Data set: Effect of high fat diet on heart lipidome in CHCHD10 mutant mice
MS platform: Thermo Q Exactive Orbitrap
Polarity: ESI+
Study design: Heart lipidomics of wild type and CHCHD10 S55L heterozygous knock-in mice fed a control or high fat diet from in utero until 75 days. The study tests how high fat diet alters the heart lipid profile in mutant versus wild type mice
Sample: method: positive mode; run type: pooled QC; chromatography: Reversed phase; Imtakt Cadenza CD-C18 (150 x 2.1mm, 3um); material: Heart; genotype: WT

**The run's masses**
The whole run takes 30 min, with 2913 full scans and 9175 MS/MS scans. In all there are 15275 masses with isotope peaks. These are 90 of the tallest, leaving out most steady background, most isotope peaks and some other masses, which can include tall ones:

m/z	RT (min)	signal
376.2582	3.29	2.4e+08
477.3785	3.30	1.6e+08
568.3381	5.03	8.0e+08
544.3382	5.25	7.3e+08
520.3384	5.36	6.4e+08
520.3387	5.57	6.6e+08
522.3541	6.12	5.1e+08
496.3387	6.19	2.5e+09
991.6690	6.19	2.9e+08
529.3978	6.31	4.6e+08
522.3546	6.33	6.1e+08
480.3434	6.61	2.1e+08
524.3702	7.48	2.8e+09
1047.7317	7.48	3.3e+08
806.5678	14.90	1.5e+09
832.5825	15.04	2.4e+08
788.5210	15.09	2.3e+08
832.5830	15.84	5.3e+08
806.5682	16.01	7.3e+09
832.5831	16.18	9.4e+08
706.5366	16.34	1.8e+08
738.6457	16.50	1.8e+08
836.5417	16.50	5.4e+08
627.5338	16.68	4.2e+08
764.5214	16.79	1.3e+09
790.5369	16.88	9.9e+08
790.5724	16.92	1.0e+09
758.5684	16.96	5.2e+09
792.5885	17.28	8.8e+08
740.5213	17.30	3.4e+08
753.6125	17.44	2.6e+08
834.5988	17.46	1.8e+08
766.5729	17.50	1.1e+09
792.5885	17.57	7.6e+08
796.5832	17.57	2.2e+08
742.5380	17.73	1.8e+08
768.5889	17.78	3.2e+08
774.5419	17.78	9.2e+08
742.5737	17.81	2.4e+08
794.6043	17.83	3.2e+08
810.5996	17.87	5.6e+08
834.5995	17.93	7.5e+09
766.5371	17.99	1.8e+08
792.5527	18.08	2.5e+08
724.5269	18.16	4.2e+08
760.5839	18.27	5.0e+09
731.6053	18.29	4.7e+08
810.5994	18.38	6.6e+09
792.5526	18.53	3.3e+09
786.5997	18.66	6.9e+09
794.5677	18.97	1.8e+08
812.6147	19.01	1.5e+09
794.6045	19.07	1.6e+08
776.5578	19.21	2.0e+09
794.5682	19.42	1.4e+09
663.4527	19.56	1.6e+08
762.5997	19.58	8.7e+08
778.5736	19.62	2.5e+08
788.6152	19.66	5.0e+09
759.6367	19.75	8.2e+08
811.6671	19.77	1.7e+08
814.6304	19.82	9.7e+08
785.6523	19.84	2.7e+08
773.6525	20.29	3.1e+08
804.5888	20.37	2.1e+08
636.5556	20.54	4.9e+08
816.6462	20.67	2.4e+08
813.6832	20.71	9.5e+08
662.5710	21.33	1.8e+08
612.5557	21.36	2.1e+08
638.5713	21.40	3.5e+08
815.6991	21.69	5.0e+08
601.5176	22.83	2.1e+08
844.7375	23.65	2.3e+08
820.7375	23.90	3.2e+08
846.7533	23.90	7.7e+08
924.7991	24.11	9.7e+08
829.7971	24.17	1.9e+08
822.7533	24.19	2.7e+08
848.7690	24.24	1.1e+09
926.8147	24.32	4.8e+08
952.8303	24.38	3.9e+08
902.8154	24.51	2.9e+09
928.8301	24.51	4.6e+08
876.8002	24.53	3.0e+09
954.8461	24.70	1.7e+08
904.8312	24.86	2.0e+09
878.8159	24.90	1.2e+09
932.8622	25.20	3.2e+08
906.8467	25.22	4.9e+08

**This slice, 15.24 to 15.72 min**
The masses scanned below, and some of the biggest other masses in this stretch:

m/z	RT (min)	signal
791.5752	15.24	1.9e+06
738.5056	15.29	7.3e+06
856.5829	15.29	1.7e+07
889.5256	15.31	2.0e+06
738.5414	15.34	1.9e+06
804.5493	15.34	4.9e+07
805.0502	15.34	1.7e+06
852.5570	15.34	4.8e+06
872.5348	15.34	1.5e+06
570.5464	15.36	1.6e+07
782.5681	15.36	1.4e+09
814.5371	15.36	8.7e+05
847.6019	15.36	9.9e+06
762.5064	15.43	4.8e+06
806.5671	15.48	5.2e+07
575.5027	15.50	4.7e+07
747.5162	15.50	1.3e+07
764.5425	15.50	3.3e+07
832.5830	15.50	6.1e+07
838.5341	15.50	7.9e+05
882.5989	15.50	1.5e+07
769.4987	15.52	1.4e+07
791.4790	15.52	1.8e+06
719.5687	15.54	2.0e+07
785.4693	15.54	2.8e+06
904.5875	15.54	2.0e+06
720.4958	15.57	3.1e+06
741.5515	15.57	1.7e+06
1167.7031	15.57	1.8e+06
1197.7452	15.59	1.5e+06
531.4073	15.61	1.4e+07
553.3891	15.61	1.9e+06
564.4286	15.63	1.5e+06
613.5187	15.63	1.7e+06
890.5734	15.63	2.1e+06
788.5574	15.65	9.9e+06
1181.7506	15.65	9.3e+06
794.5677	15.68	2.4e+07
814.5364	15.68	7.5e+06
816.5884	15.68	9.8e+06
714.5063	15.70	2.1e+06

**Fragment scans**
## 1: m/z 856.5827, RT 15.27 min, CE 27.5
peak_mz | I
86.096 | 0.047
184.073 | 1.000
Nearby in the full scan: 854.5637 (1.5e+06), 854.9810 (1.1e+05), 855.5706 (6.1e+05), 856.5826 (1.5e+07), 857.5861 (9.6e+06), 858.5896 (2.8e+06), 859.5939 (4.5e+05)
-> [M+H]+ of PC 42:9, C50H82NO8P.
Peaks: m/z 86.096 C5H12N+

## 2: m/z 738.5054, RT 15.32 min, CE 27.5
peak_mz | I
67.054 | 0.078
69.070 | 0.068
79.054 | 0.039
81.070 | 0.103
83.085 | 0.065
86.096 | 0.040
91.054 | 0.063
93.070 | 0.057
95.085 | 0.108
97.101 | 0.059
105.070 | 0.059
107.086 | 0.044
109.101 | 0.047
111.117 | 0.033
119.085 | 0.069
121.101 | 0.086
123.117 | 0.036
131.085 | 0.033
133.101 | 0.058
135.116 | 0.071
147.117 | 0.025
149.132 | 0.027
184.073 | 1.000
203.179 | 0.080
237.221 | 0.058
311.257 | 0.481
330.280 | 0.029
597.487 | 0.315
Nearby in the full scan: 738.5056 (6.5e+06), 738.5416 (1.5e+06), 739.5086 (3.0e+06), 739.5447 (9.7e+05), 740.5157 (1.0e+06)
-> The ion is C41H73NO8P+.
Peaks: m/z 67.054 C5H7+; m/z 69.070 C5H9+; m/z 81.070 C6H9+; m/z 83.085 C6H11+; m/z 86.096 C5H12N+; m/z 91.054 C7H7+; m/z 93.070 C7H9+; m/z 95.085 C7H11+; m/z 97.101 C7H13+; m/z 105.070 C8H9+; m/z 107.086 C8H11+; m/z 109.101 C8H13+; m/z 119.085 C9H11+; m/z 121.101 C9H13+; m/z 133.101 C10H13+; m/z 135.116 C10H15+; m/z 203.179 C15H23+; m/z 237.221 C16H29O+; m/z 311.257 C19H35O3+; m/z 597.487 C39H65O4+ (C2H8NO4P lost)

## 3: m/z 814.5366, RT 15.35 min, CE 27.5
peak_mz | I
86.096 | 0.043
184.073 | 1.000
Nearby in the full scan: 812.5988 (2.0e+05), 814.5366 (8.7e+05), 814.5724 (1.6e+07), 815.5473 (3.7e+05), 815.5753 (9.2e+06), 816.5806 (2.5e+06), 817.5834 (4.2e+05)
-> Best ion formula, uncertain: C47H77NO8P+. The spectrum may be mixed.
Peaks: m/z 86.096 C5H12N+

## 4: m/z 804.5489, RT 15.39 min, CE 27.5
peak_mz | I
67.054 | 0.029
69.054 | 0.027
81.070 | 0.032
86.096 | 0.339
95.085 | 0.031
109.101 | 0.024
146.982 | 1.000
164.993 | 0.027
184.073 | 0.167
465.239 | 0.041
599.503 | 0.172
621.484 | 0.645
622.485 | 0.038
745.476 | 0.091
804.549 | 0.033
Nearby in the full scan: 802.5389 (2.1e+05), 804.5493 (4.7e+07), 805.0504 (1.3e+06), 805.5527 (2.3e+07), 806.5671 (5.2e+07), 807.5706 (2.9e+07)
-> The ion is C44H80NNaO8P+. Class: Glycerophospholipids.
Peaks: m/z 86.096 C5H12N+; m/z 146.982 C2H5NaO4P+; m/z 745.476 C41H71NaO8P+ (C3H9N lost); m/z 804.549 precursor

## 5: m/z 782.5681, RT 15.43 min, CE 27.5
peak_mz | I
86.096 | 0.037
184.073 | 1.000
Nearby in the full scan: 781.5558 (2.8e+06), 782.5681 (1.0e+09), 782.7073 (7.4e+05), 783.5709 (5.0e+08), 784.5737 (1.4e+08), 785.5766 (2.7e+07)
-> Likely formula C44H80NO8P ([M+H]+, ion C44H81NO8P+).

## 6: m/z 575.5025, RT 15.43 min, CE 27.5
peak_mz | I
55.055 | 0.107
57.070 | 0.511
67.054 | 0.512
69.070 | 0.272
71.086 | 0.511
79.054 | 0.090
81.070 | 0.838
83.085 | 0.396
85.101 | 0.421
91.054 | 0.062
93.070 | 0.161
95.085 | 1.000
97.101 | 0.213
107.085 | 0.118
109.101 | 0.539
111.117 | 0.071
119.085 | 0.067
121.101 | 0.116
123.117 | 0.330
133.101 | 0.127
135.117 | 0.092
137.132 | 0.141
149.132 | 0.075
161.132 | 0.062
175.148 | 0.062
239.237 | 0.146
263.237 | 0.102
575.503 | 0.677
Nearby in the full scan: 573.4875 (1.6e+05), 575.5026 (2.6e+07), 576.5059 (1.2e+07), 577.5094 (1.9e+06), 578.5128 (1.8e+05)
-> The ion is C37H67O4+.
Peaks: m/z 55.055 C4H7+; m/z 57.070 C4H9+; m/z 67.054 C5H7+; m/z 69.070 C5H9+; m/z 71.086 C5H11+; m/z 79.054 C6H7+; m/z 81.070 C6H9+; m/z 83.085 C6H11+; m/z 85.101 C6H13+; m/z 91.054 C7H7+; m/z 93.070 C7H9+; m/z 95.085 C7H11+; m/z 97.101 C7H13+; m/z 107.085 C8H11+; m/z 109.101 C8H13+; m/z 111.117 C8H15+; m/z 119.085 C9H11+; m/z 121.101 C9H13+; m/z 123.117 C9H15+; m/z 133.101 C10H13+; m/z 135.117 C10H15+; m/z 137.132 C10H17+; m/z 149.132 C11H17+; m/z 161.132 C12H17+; m/z 175.148 C13H19+; m/z 239.237 C16H31O+; m/z 263.237 C18H31O+; m/z 575.503 precursor

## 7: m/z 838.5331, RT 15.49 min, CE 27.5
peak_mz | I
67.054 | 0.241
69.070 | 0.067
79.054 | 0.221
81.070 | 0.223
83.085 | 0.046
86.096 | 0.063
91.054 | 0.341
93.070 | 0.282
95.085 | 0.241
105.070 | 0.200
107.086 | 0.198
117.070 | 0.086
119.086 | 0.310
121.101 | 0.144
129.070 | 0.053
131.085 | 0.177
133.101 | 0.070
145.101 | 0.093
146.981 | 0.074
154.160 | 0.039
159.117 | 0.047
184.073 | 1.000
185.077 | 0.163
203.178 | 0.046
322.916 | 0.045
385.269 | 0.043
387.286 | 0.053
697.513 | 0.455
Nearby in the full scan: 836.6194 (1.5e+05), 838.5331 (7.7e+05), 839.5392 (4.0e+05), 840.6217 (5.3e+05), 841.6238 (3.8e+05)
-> The ion is C49H77NO8P+.
Peaks: m/z 67.054 C5H7+; m/z 69.070 C5H9+; m/z 79.054 C6H7+; m/z 81.070 C6H9+; m/z 83.085 C6H11+; m/z 86.096 C5H12N+; m/z 91.054 C7H7+; m/z 93.070 C7H9+; m/z 95.085 C7H11+; m/z 105.070 C8H9+; m/z 107.086 C8H11+; m/z 117.070 C9H9+; m/z 119.086 C9H11+; m/z 121.101 C9H13+; m/z 129.070 C10H9+; m/z 131.085 C10H11+; m/z 133.101 C10H13+; m/z 145.101 C11H13+; m/z 159.117 C12H15+; m/z 203.178 C15H23+

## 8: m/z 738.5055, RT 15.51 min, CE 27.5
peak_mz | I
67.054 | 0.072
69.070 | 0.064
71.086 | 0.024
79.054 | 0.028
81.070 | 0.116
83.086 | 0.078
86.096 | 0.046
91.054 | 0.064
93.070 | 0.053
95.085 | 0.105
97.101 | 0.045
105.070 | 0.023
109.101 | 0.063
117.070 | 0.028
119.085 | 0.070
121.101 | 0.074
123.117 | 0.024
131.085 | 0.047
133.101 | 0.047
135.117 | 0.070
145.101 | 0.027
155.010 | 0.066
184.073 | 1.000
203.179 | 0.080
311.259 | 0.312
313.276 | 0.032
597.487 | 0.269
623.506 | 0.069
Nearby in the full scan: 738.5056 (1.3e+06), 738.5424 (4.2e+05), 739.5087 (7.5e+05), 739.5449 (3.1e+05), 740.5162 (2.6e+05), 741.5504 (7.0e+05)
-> The ion is C41H73NO8P+. Class: Glycerophospholipids.
Peaks: m/z 67.054 C5H7+; m/z 69.070 C5H9+; m/z 81.070 C6H9+; m/z 83.086 C6H11+; m/z 86.096 C5H12N+; m/z 91.054 C7H7+; m/z 93.070 C7H9+; m/z 95.085 C7H11+; m/z 97.101 C7H13+; m/z 109.101 C8H13+; m/z 119.085 C9H11+; m/z 121.101 C9H13+; m/z 131.085 C10H11+; m/z 133.101 C10H13+; m/z 135.117 C10H15+; m/z 155.010 C3H8O5P+; m/z 203.179 C15H23+; m/z 311.259 C19H35O3+; m/z 597.487 C39H65O4+ (C2H8NO4P lost)

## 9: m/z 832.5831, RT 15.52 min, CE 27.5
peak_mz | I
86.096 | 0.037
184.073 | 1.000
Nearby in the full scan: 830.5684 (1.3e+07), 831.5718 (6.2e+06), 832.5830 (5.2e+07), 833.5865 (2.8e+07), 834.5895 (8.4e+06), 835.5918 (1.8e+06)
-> Likely formula C48H82NO8P ([M+H]+, ion C48H83NO8P+).

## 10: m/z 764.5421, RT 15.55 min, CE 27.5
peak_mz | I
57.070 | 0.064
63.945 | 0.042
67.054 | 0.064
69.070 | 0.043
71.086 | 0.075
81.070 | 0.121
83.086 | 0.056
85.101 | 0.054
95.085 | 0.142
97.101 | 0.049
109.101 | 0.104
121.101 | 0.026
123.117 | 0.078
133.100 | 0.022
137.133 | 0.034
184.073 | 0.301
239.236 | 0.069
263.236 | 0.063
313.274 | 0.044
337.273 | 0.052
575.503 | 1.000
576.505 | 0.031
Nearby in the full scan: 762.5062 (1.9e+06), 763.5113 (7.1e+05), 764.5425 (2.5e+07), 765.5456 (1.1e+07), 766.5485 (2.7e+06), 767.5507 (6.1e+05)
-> Fragments are those of a phosphatidylglycerol (or its isomer BMP). Mass fits PG 34:2, C40H75O10P, as [M+NH4]+.
Peaks: m/z 57.070 C4H9+; m/z 67.054 C5H7+; m/z 69.070 C5H9+; m/z 71.086 C5H11+; m/z 81.070 C6H9+; m/z 83.086 C6H11+; m/z 85.101 C6H13+; m/z 95.085 C7H11+; m/z 97.101 C7H13+; m/z 109.101 C8H13+; m/z 123.117 C9H15+; m/z 239.236 C16H31O+; m/z 263.236 C18H31O+; m/z 313.274 C19H37O3+; m/z 337.273 C21H37O3+; m/z 575.503 C37H67O4+

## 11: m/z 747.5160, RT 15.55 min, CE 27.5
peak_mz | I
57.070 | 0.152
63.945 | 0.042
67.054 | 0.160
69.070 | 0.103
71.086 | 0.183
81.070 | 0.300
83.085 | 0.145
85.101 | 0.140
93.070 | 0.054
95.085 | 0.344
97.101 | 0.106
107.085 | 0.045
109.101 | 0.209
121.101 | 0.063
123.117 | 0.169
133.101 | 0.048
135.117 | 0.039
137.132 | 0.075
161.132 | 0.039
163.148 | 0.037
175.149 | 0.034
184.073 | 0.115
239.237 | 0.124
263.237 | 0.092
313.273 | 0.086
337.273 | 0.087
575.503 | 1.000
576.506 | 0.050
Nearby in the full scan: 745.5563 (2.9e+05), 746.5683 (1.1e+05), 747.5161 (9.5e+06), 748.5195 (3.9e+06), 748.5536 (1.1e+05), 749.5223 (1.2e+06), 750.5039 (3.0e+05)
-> Elutes with scan 10, and the two masses fit one molecule, C40H75O10P, as [M+NH4]+ there and [M+H]+ here. That would make the ion C40H76O10P+.
Peaks: m/z 57.070 C4H9+; m/z 67.054 C5H7+; m/z 69.070 C5H9+; m/z 71.086 C5H11+; m/z 81.070 C6H9+; m/z 83.085 C6H11+; m/z 85.101 C6H13+; m/z 93.070 C7H9+; m/z 95.085 C7H11+; m/z 97.101 C7H13+; m/z 107.085 C8H11+; m/z 109.101 C8H13+; m/z 121.101 C9H13+; m/z 123.117 C9H15+; m/z 133.101 C10H13+; m/z 137.132 C10H17+; m/z 239.237 C16H31O+; m/z 263.237 C18H31O+; m/z 313.273 C19H37O3+; m/z 337.273 C21H37O3+; m/z 575.503 C37H67O4+ (C3H9O6P lost)

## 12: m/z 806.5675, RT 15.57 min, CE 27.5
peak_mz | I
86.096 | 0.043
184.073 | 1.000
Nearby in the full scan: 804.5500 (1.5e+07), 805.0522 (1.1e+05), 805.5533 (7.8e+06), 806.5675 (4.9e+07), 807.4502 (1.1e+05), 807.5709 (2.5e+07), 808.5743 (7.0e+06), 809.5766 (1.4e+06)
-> [M+H]+ of PC 38:6, C46H80NO8P.
Peaks: m/z 86.096 C5H12N+

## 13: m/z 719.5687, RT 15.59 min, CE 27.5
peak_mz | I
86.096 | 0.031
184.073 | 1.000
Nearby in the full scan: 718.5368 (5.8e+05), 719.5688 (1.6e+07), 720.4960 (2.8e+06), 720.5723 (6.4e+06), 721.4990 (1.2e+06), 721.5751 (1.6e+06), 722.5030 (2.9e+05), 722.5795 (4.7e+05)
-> Likely formula C39H79N2O7P ([M+H]+, ion C39H80N2O7P+).

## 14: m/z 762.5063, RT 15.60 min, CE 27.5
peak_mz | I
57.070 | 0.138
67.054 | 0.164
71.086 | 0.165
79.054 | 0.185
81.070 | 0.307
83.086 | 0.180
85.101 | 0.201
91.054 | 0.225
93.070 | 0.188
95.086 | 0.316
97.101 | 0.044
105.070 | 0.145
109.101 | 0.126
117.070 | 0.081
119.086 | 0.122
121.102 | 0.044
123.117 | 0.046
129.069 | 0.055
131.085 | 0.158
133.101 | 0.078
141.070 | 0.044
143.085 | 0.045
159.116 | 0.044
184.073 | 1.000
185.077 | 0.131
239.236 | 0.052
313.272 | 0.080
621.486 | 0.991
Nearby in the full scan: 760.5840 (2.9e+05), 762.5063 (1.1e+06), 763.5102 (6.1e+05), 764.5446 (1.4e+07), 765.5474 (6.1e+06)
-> The ion is C43H73NO8P+. Class: Glycerophospholipids.
Peaks: m/z 57.070 C4H9+; m/z 67.054 C5H7+; m/z 71.086 C5H11+; m/z 79.054 C6H7+; m/z 81.070 C6H9+; m/z 83.086 C6H11+; m/z 85.101 C6H13+; m/z 91.054 C7H7+; m/z 93.070 C7H9+; m/z 95.086 C7H11+; m/z 97.101 C7H13+; m/z 105.070 C8H9+; m/z 109.101 C8H13+; m/z 117.070 C9H9+; m/z 119.086 C9H11+; m/z 121.102 C9H13+; m/z 123.117 C9H15+; m/z 129.069 C10H9+; m/z 131.085 C10H11+; m/z 133.101 C10H13+; m/z 141.070 C11H9+; m/z 143.085 C11H11+; m/z 159.116 C12H15+; m/z 239.236 C16H31O+; m/z 313.272 C19H37O3+

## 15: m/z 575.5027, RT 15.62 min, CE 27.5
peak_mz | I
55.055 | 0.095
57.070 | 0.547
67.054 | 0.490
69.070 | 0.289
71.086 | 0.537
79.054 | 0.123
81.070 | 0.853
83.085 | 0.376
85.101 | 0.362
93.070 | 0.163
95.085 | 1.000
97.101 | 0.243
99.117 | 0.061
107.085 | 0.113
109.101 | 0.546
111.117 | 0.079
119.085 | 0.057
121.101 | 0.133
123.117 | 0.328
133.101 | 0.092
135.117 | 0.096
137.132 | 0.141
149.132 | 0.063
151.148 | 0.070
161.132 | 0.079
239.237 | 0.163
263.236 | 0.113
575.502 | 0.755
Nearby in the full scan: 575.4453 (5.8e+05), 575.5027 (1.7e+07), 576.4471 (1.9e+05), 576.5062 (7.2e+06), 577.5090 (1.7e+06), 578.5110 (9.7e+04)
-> Appears at about the same time as scan 10, which has this ion among its fragments, so it may be a piece broken off in the ion source. Going by this scan only: The ion is C37H67O4+.
Peaks: m/z 55.055 C4H7+; m/z 57.070 C4H9+; m/z 67.054 C5H7+; m/z 69.070 C5H9+; m/z 71.086 C5H11+; m/z 79.054 C6H7+; m/z 81.070 C6H9+; m/z 83.085 C6H11+; m/z 85.101 C6H13+; m/z 93.070 C7H9+; m/z 95.085 C7H11+; m/z 97.101 C7H13+; m/z 99.117 C7H15+; m/z 107.085 C8H11+; m/z 109.101 C8H13+; m/z 111.117 C8H15+; m/z 119.085 C9H11+; m/z 121.101 C9H13+; m/z 123.117 C9H15+; m/z 133.101 C10H13+; m/z 135.117 C10H15+; m/z 137.132 C10H17+; m/z 149.132 C11H17+; m/z 151.148 C11H19+; m/z 161.132 C12H17+; m/z 239.237 C16H31O+; m/z 263.236 C18H31O+; m/z 575.502 precursor

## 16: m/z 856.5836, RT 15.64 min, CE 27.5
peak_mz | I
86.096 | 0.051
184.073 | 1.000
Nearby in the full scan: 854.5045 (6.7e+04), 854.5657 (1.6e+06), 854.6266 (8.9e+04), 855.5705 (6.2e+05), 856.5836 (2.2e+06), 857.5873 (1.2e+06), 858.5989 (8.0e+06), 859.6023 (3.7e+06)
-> [M+H]+ of PC 42:9, C50H82NO8P (rule-based lipid annotation). Only the total of carbons and double bonds is known.
Peaks: m/z 86.096 C5H12N+

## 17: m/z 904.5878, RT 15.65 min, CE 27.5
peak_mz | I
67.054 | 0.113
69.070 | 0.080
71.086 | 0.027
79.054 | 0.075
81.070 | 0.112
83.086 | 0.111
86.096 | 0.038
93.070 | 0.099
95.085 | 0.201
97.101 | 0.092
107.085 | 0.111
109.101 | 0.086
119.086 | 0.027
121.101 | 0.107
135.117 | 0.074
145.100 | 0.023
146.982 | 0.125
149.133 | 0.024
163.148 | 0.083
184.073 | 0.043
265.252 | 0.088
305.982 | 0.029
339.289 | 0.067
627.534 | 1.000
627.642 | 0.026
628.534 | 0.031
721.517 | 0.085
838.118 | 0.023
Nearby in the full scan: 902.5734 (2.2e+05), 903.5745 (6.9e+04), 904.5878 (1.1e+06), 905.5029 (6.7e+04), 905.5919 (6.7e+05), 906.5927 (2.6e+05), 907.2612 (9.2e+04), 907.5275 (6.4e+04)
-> Best ion formula, uncertain: C47H87NO13P+.
Peaks: m/z 67.054 C5H7+; m/z 69.070 C5H9+; m/z 79.054 C6H7+; m/z 81.070 C6H9+; m/z 83.086 C6H11+; m/z 93.070 C7H9+; m/z 95.085 C7H11+; m/z 97.101 C7H13+; m/z 107.085 C8H11+; m/z 109.101 C8H13+; m/z 121.101 C9H13+; m/z 135.117 C10H15+; m/z 163.148 C12H19+; m/z 265.252 C18H33O+; m/z 339.289 C21H39O3+; m/z 627.534 C41H71O4+; m/z 721.517 C42H74O7P+ (C5H13NO6 lost)

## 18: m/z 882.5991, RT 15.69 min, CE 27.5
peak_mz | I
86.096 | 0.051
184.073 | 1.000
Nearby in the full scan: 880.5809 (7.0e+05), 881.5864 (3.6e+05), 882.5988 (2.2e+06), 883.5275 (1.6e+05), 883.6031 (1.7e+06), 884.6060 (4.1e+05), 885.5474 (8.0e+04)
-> Level 3: PC 44:10 | C52H84NO8P | [M+H]+. Only the total of carbons and double bonds is known.
Peaks: m/z 86.096 C5H12N+

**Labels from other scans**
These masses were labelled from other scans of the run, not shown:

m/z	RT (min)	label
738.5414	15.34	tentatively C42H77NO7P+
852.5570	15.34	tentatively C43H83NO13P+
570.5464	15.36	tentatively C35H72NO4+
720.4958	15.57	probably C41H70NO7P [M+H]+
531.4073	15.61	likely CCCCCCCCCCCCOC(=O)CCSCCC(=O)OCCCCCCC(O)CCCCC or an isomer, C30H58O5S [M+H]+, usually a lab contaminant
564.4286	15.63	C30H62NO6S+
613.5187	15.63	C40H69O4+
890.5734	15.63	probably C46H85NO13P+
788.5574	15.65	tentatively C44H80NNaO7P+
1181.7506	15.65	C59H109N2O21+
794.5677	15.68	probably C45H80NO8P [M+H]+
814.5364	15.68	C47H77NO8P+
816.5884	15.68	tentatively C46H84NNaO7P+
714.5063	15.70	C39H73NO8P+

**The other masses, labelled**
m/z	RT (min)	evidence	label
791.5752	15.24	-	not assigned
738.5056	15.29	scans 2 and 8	C41H73NO8P+
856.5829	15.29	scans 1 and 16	PC 42:9, C50H82NO8P [M+H]+
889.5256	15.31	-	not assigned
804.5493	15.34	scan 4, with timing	probably [M+Na]+ of the molecule that gives 782.5681 (C44H80NO8P)
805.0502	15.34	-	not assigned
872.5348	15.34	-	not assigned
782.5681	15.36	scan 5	probably C44H80NO8P [M+H]+
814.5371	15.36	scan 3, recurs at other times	tentatively C47H77NO8P+ (the spectrum may be mixed) (perhaps background, or a peak's tail)
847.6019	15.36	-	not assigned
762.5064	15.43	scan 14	C43H73NO8P+
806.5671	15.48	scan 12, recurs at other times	PC 38:6, C46H80NO8P [M+H]+ (perhaps background, or a peak's tail)
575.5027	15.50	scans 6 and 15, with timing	C37H67O4+, probably an in-source fragment of the molecule that gives 764.5425 (PG 34:2 or its isomer BMP)
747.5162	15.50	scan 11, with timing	probably [M+H]+ of the molecule that gives 764.5425 (PG 34:2 or its isomer BMP)
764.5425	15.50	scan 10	PG 34:2 or its isomer BMP, C40H75O10P [M+NH4]+
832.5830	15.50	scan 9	probably C48H82NO8P [M+H]+
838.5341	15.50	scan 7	C49H77NO8P+
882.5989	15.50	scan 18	PC 44:10, C52H84NO8P [M+H]+
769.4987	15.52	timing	probably [M+Na]+ of the molecule that gives 764.5425 (PG 34:2 or its isomer BMP)
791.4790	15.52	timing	probably [M+2Na-H]+ of the molecule that gives 764.5425 (PG 34:2 or its isomer BMP)
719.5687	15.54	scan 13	probably C39H79N2O7P [M+H]+
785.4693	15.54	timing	probably [M+K]+ of the molecule that gives 764.5425 (PG 34:2 or its isomer BMP)
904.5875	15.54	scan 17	tentatively C47H87NO13P+
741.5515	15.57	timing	probably [M+Na]+ of the molecule that gives 719.5687 (C39H79N2O7P)
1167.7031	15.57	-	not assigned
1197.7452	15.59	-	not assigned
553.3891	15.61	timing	probably [M+Na]+ of the molecule that gives 531.4073 (likely CCCCCCCCCCCCOC(=O)CCSCCC(=O)OCCCCCCC(O)CCCCC or an isomer), usually a lab contaminant

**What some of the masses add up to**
- At 15.36 min, 2 masses probably come from one molecule, C44H80NO8P: 782.5681 [M+H]+ and 804.5493 [M+Na]+.
- At 15.50 min, 6 masses probably come from one molecule, PG 34:2 or its isomer BMP (C40H75O10P): 764.5425 [M+NH4]+, 747.5162 [M+H]+, 769.4987 [M+Na]+, 785.4693 [M+K]+, 791.4790 [M+2Na-H]+ and 575.5027 fragment.
- At 15.54 min, 2 masses probably come from one molecule, C39H79N2O7P: 719.5687 [M+H]+ and 741.5515 [M+Na]+.
- At 15.61 min, 2 masses probably come from one molecule, likely CCCCCCCCCCCCOC(=O)CCSCCC(=O)OCCCCCCC(O)CCCCC or an isomer (C30H58O5S), usually a lab contaminant: 531.4073 [M+H]+ and 553.3891 [M+Na]+.